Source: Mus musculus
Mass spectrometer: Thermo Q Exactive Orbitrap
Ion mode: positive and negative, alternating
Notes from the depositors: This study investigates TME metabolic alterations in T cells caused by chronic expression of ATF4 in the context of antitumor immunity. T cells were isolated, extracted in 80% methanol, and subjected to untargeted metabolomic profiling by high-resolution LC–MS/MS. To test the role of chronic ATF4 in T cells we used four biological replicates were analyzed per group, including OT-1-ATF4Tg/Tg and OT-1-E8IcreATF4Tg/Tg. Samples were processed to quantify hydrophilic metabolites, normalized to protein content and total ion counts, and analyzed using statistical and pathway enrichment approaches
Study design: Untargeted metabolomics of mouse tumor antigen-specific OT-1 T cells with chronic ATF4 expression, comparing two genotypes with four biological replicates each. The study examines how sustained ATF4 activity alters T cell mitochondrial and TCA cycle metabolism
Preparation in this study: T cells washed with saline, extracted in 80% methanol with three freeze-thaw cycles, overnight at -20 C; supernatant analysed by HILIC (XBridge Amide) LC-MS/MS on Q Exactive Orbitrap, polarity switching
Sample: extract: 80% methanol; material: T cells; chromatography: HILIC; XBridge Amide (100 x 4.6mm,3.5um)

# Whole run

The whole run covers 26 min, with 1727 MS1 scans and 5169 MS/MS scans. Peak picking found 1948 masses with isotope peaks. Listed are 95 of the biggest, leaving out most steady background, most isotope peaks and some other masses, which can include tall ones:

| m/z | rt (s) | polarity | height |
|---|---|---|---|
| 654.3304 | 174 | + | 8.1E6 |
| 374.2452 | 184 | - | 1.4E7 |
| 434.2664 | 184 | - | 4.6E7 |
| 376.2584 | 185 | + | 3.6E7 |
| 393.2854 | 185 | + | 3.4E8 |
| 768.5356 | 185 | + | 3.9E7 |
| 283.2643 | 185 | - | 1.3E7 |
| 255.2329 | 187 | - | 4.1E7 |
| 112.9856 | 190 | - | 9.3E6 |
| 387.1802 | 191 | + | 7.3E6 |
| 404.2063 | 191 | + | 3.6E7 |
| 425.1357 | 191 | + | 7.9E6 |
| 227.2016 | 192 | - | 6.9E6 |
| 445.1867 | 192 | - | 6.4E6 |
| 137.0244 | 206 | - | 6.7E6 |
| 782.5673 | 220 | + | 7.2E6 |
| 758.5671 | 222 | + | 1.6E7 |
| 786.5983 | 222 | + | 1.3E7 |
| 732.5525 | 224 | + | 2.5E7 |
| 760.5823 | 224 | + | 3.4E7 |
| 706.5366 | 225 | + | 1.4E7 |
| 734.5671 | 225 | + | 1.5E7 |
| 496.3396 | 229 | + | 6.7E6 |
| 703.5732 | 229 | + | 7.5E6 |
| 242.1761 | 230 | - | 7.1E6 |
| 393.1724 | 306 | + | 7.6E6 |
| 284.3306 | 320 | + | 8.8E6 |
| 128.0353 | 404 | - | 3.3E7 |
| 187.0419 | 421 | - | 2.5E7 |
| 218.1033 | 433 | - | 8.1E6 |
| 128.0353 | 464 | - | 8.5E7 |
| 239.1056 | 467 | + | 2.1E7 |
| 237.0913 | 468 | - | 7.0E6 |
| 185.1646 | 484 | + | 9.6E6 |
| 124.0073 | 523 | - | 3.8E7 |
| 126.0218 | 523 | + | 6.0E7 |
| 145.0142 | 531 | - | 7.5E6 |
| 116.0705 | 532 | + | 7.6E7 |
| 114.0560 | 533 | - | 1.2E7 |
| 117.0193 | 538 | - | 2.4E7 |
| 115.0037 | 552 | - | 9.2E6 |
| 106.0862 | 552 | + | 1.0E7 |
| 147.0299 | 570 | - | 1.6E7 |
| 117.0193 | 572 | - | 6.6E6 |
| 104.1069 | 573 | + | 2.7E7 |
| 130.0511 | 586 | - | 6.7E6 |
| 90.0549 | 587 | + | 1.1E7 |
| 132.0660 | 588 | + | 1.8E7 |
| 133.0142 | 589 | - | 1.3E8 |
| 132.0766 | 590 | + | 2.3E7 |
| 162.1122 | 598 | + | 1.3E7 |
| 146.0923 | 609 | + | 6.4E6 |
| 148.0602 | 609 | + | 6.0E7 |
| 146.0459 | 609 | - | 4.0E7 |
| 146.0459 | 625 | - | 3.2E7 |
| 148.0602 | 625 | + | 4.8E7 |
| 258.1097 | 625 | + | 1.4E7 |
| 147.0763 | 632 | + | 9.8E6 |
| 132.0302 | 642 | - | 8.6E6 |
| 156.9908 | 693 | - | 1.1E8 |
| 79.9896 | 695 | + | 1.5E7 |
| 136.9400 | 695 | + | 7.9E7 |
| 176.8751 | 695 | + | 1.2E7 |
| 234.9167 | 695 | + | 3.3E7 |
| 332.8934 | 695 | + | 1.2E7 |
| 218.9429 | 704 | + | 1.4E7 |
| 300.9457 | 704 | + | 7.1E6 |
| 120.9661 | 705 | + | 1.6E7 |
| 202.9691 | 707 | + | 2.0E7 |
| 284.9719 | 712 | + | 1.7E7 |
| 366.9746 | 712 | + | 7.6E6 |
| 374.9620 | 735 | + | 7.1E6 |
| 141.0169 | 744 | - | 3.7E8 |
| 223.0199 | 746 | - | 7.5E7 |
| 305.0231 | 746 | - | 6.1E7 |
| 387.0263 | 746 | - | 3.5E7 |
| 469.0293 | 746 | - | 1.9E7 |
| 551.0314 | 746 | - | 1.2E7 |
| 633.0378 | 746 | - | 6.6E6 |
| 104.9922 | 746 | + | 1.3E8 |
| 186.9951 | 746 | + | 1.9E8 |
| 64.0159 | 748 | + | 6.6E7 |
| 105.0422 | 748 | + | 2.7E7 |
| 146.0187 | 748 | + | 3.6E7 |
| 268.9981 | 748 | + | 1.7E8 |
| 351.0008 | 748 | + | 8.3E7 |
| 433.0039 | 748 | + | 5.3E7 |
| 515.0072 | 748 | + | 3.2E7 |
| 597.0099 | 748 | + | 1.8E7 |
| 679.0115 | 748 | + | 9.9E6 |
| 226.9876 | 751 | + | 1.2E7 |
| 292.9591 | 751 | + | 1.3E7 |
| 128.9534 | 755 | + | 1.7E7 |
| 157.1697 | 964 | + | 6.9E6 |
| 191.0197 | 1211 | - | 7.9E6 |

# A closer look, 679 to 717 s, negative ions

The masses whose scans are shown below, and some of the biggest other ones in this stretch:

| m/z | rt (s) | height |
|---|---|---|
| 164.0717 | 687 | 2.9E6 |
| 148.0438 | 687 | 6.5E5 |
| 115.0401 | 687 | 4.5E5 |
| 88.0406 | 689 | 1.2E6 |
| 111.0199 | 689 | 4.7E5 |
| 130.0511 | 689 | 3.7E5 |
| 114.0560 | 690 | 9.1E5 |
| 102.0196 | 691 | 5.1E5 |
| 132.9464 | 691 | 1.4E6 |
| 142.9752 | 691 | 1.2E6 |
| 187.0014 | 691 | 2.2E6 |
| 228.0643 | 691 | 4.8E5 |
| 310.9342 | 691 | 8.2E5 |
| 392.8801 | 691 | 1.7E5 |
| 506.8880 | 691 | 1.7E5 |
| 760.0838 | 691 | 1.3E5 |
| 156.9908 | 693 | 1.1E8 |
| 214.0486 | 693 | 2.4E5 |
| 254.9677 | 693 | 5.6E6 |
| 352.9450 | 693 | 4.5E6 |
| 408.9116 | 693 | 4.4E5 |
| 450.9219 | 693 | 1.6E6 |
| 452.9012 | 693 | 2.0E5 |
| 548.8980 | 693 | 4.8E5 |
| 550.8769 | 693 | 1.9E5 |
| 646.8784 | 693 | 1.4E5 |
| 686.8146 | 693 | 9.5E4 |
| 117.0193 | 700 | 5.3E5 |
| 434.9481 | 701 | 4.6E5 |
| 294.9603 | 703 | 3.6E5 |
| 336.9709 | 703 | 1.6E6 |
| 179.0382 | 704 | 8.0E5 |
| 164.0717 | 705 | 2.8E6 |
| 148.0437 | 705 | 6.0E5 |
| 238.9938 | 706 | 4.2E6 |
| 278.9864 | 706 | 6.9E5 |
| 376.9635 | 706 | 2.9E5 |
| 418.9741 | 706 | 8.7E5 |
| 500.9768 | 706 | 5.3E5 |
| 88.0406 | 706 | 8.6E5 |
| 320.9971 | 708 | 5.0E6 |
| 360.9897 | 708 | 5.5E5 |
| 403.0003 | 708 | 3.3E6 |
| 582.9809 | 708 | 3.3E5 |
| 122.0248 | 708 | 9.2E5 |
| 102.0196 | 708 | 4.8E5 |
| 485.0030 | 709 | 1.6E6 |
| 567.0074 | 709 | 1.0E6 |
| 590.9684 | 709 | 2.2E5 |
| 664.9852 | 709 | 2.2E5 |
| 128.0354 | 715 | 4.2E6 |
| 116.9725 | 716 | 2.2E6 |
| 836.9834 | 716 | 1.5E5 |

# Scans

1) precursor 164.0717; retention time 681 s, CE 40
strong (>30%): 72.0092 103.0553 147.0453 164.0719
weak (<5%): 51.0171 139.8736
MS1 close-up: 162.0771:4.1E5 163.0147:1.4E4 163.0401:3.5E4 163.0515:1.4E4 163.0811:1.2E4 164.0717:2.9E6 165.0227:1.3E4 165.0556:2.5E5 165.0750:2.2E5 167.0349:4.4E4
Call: Likely Phenylalanine, NC(Cc1ccccc1)C(=O)O (C9H11NO2, [M-H]-). (p = 0.73). Class: Carboxylic acids and derivatives.
Peak formulas, by exact mass: 164.0719 C9H10NO2- precursor; 147.0453 C9H7O2- (loss of NH3); 103.0553 C8H7- (loss of CH3NO2); 72.0092 C2H2NO2- (loss of C7H8)
Ranked candidates for C9H11NO2 [M-H]-: 0.73 Phenylalanine, NC(Cc1ccccc1)C(=O)O; 0.27 other

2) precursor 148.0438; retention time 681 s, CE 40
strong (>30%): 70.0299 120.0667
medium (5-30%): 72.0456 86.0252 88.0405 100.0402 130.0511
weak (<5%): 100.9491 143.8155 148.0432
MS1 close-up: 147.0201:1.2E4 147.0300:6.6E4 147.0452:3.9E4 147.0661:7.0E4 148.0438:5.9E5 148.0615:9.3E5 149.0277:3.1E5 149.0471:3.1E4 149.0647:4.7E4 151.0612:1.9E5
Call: Ion formula C5H10NO2S-; adduct and structure open. (p = 0.94) Class: Carboxylic acids and derivatives. The spectrum may be mixed.
Peak formulas, by exact mass: 148.0432 C5H10NO2S- precursor; 100.0402 C4H6NO2- (loss of CH4S); 88.0405 C3H6NO2- (loss of C2H4S); 86.0252 C3H4NO2- (loss of C2H6S); 72.0456 C3H6NO- (loss of C2H4OS); 70.0299 C3H4NO- (loss of C2H6OS)

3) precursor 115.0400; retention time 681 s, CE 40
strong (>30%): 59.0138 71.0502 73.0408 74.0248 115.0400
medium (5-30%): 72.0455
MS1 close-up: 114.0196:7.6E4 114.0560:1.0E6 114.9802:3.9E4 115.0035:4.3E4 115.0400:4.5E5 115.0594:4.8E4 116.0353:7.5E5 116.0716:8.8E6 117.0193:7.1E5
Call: Likely formula C5H8O3 ([M-H]-, ion C5H7O3-).

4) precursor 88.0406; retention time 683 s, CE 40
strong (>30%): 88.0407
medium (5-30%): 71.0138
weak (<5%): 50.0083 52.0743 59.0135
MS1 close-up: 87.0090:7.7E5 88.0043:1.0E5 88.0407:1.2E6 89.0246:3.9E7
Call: Tentatively Alanine, CC(N)C(=O)O or a related isomer (C3H7NO2, [M-H]-). (p = 0.50).
Peak formulas, by exact mass: 88.0407 C3H6NO2- precursor; 71.0138 C3H3O2- (loss of NH3); 59.0135 C2H3O2- (loss of CH3N)
Ranked candidates for C3H7NO2 [M-H]-: 0.29 Alanine, CC(N)C(=O)O; 0.28 beta-Alanine, NCCC(=O)O; 0.05 Lactamide, CC(O)C(N)=O; 0.38 other

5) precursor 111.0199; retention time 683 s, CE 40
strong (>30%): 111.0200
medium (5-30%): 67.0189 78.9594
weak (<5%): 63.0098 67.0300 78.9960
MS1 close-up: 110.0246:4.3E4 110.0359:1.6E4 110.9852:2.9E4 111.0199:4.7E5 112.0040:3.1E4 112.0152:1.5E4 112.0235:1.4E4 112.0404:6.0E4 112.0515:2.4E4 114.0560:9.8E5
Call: Best ion formula, uncertain: C4H3N2O2-.

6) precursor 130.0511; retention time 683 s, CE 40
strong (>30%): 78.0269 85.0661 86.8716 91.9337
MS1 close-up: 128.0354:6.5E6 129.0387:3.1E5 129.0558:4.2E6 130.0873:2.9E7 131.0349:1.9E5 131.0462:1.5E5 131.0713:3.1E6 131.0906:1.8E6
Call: Best ion formula, uncertain: C5H8NO3-. The spectrum may be mixed.

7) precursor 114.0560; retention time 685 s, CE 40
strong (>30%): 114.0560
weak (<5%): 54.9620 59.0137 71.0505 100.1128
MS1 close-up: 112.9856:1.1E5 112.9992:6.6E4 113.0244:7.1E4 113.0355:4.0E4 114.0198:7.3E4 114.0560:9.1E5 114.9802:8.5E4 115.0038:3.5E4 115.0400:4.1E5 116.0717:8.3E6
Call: Likely formula C5H9NO2 ([M-H]-, ion C5H8NO2-). (p = 0.76).
Peak formulas, by exact mass: 114.0560 C5H8NO2- precursor; 71.0505 C4H7O- (loss of HNCO); 59.0137 C2H3O2- (loss of C3H5N)

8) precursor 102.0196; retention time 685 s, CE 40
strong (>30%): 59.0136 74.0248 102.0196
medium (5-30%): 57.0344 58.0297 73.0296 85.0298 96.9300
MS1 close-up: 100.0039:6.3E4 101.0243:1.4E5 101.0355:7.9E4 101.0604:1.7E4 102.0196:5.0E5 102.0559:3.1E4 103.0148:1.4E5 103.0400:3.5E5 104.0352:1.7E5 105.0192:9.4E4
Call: Tentatively N-formylglycine, O=CNCC(=O)O (C3H5NO3, [M-H]-). (p = 0.70).
Peak formulas, by exact mass: 102.0196 C3H4NO3- precursor; 74.0248 C2H4NO2- (loss of CO); 59.0136 C2H3O2- (loss of HNCO); 58.0297 C2H4NO- (loss of CO2)
Ranked candidates for C3H5NO3 [M-H]-: 0.70 N-formylglycine, O=CNCC(=O)O; 0.30 other

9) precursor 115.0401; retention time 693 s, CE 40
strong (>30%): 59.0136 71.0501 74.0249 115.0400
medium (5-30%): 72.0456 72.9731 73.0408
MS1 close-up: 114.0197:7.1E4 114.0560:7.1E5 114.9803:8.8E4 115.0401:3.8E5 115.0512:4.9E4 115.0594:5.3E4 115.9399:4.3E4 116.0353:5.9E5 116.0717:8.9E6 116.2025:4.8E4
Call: Likely formula C5H8O3 ([M-H]-, ion C5H7O3-).

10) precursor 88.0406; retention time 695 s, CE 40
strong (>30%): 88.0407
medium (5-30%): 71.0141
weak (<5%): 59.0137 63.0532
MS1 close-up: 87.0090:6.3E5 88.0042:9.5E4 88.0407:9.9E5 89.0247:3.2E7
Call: Likely formula C3H7NO2 ([M-H]-, ion C3H6NO2-). (p = 0.71).
Peak formulas, by exact mass: 88.0407 C3H6NO2- precursor; 71.0141 C3H3O2- (loss of NH3); 59.0137 C2H3O2- (loss of CH3N)
Ranked candidates for C3H7NO2 [M-H]-: 0.08 Alanine, CC(N)C(=O)O; 0.04 beta-Alanine, NCCC(=O)O; 0.03 3-amino-2-hydroxypropanal, NCC(O)C=O (in silico); 0.85 other

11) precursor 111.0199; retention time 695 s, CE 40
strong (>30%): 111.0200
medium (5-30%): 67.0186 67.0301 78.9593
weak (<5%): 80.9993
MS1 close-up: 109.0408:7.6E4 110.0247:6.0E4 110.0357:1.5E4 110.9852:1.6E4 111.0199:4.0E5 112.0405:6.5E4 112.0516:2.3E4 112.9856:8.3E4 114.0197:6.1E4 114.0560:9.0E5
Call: Ion formula C4H3N2O2-; adduct and structure open.

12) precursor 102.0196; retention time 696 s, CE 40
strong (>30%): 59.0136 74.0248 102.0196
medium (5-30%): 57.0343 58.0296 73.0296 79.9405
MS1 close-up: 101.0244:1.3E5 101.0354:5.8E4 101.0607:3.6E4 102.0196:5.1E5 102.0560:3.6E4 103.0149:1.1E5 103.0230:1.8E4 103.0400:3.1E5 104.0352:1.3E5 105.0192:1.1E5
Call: Tentatively N-formylglycine, O=CNCC(=O)O (C3H5NO3, [M-H]-). (p = 0.69). Class: Carboxylic acids and derivatives.
Peak formulas, by exact mass: 102.0196 C3H4NO3- precursor; 74.0248 C2H4NO2- (loss of CO); 59.0136 C2H3O2- (loss of HNCO); 58.0296 C2H4NO- (loss of CO2)
Ranked candidates for C3H5NO3 [M-H]-: 0.69 N-formylglycine, O=CNCC(=O)O; 0.31 other

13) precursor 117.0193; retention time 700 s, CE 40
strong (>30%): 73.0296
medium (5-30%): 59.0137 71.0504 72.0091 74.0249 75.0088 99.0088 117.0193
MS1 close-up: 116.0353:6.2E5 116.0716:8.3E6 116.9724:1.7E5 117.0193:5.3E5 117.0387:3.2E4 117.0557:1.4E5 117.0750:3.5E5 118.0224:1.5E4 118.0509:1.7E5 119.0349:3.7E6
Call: Tentatively Succinic acid, O=C(O)CCC(=O)O (C4H6O4, [M-H]-). (p = 0.56) The spectrum may be mixed.
Peak formulas, by exact mass: 117.0193 C4H5O4- precursor; 99.0088 C4H3O3- (loss of H2O); 75.0088 C2H3O3- (loss of C2H2O); 73.0296 C3H5O2- (loss of CO2); 59.0137 C2H3O2- (loss of C2H2O2)
Ranked candidates for C4H6O4 [M-H]-: 0.56 Succinic acid, O=C(O)CCC(=O)O; 0.44 other

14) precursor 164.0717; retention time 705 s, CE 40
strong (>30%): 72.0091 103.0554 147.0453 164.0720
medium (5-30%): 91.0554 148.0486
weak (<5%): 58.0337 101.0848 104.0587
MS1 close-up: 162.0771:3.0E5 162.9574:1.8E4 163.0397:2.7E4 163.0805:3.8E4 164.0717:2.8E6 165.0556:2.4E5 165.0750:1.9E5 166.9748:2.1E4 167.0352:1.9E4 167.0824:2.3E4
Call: Likely Phenylalanine, NC(Cc1ccccc1)C(=O)O (C9H11NO2, [M-H]-). (p = 0.73). Class: Carboxylic acids and derivatives.
Peak formulas, by exact mass: 164.0720 C9H10NO2- precursor; 147.0453 C9H7O2- (loss of NH3); 103.0554 C8H7- (loss of CH3NO2); 91.0554 C7H7- (piece *Cc1ccccc1); 72.0091 C2H2NO2- (loss of C7H8)
Ranked candidates for C9H11NO2 [M-H]-: 0.73 Phenylalanine, NC(Cc1ccccc1)C(=O)O; 0.27 other

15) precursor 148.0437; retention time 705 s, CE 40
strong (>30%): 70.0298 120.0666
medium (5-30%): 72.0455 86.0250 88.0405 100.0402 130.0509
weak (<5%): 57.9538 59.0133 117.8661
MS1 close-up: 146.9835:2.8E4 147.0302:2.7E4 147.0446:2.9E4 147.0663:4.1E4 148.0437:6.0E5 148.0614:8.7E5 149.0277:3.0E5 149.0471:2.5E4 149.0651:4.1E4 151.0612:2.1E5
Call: Ion formula C5H10NO2S-; adduct and structure open. (p = 0.94) The spectrum may be mixed.
Peak formulas, by exact mass: 100.0402 C4H6NO2- (loss of CH4S); 88.0405 C3H6NO2- (loss of C2H4S); 86.0250 C3H4NO2- (loss of C2H6S); 72.0455 C3H6NO- (loss of C2H4OS); 70.0298 C3H4NO- (loss of C2H6OS)

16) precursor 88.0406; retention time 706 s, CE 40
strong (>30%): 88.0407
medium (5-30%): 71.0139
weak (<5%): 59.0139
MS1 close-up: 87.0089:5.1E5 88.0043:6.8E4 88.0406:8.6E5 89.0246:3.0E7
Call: Tentatively Alanine, CC(N)C(=O)O or a related isomer (C3H7NO2, [M-H]-). (p = 0.53). Class: Carboxylic acids and derivatives.
Peak formulas, by exact mass: 88.0407 C3H6NO2- precursor; 71.0139 C3H3O2- (loss of NH3); 59.0139 C2H3O2- (loss of CH3N)
Ranked candidates for C3H7NO2 [M-H]-: 0.41 Alanine, CC(N)C(=O)O; 0.06 beta-Alanine, NCCC(=O)O; 0.53 other

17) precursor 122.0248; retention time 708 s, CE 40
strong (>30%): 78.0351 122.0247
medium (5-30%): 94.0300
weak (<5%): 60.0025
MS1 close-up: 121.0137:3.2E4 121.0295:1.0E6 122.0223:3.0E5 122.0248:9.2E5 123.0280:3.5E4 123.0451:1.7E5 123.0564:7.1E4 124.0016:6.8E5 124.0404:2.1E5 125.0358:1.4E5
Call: Likely formula C6H5NO2 ([M-H]-, ion C6H4NO2-). (p = 0.82).
Peak formulas, by exact mass: 122.0247 C6H4NO2- precursor; 94.0300 C5H4NO- (loss of CO); 78.0351 C5H4N- (loss of CO2)
Ranked candidates for C6H5NO2 [M-H]-: 0.36 nicotinic acid, O=C(O)c1cccnc1; 0.04 Isonicotinic acid, O=C(O)c1ccncc1; 0.60 other

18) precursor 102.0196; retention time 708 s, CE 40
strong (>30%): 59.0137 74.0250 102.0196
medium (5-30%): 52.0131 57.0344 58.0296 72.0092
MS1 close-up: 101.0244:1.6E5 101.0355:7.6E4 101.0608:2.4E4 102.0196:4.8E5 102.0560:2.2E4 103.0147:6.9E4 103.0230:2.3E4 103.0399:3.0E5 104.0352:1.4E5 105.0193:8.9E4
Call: Tentatively N-formylglycine, O=CNCC(=O)O (C3H5NO3, [M-H]-). (p = 0.68).
Peak formulas, by exact mass: 102.0196 C3H4NO3- precursor; 74.0250 C2H4NO2- (loss of CO); 72.0092 C2H2NO2- (loss of CH2O); 59.0137 C2H3O2- (loss of HNCO); 58.0296 C2H4NO- (loss of CO2)
Ranked candidates for C3H5NO3 [M-H]-: 0.68 N-formylglycine, O=CNCC(=O)O; 0.32 other

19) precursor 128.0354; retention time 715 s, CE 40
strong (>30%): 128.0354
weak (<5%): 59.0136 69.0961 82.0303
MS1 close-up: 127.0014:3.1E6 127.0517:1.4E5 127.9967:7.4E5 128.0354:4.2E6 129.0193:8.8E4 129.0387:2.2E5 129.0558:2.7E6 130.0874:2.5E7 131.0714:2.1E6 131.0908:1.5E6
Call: Ion formula C5H6NO3-; adduct and structure open. (p = 0.93).
Peak formulas, by exact mass: 128.0354 C5H6NO3- precursor; 82.0303 C4H4NO- (loss of CH2O2); 59.0136 C2H3O2- (loss of C3H3NO)

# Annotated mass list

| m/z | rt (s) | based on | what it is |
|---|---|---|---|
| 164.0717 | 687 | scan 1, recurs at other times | likely Phenylalanine, C9H11NO2 [M-H]- (perhaps background, or a peak's tail) |
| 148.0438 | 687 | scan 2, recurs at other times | C5H10NO2S- (the spectrum may be mixed) (perhaps background, or a peak's tail) |
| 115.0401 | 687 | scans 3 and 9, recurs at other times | probably C5H8O3 [M-H]- (perhaps background, or a peak's tail) |
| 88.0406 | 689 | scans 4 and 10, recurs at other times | tentatively Alanine or an isomer, C3H7NO2 [M-H]- (perhaps background, or a peak's tail) |
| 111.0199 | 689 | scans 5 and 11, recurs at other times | tentatively C4H3N2O2- (perhaps background, or a peak's tail) |
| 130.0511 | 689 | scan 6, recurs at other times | tentatively C5H8NO3- (the spectrum may be mixed) (perhaps background, or a peak's tail) |
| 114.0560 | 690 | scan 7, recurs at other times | probably C5H9NO2 [M-H]- (perhaps background, or a peak's tail) |
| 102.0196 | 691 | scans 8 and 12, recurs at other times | tentatively N-formylglycine, C3H5NO3 [M-H]- (perhaps background, or a peak's tail) |
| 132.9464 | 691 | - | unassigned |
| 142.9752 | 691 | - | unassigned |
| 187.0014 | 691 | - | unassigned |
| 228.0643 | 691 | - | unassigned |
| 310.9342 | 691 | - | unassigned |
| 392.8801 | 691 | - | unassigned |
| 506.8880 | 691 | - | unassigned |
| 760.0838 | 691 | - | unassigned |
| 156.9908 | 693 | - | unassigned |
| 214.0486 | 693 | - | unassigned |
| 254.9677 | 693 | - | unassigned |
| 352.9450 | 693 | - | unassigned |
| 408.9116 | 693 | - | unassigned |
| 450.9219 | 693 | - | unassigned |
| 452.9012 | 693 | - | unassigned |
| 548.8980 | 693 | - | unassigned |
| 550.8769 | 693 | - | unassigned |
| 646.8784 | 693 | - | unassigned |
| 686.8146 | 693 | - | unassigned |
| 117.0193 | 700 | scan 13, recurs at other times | tentatively Succinic acid, C4H6O4 [M-H]- (the spectrum may be mixed) (perhaps background, or a peak's tail) |
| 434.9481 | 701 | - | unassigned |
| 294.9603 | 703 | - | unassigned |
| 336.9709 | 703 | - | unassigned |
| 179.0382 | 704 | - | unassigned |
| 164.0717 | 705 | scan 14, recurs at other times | likely Phenylalanine, C9H11NO2 [M-H]- (perhaps background, or a peak's tail) |
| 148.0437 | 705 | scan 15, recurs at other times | C5H10NO2S- (the spectrum may be mixed) (perhaps background, or a peak's tail) |
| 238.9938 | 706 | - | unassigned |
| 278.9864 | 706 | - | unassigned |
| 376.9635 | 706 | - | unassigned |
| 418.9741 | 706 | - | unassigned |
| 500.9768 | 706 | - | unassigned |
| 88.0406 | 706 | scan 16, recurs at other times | tentatively Alanine or an isomer, C3H7NO2 [M-H]- (perhaps background, or a peak's tail) |
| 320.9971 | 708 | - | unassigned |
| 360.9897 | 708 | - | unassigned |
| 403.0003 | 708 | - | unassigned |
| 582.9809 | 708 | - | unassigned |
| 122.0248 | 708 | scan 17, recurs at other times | probably C6H5NO2 [M-H]- (perhaps background, or a peak's tail) |
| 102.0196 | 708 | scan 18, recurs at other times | tentatively N-formylglycine, C3H5NO3 [M-H]- (perhaps background, or a peak's tail) |
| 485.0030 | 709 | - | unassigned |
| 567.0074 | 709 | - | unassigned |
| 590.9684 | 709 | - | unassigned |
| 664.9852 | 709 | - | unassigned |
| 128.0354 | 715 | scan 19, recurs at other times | C5H6NO3- (perhaps background, or a peak's tail) |
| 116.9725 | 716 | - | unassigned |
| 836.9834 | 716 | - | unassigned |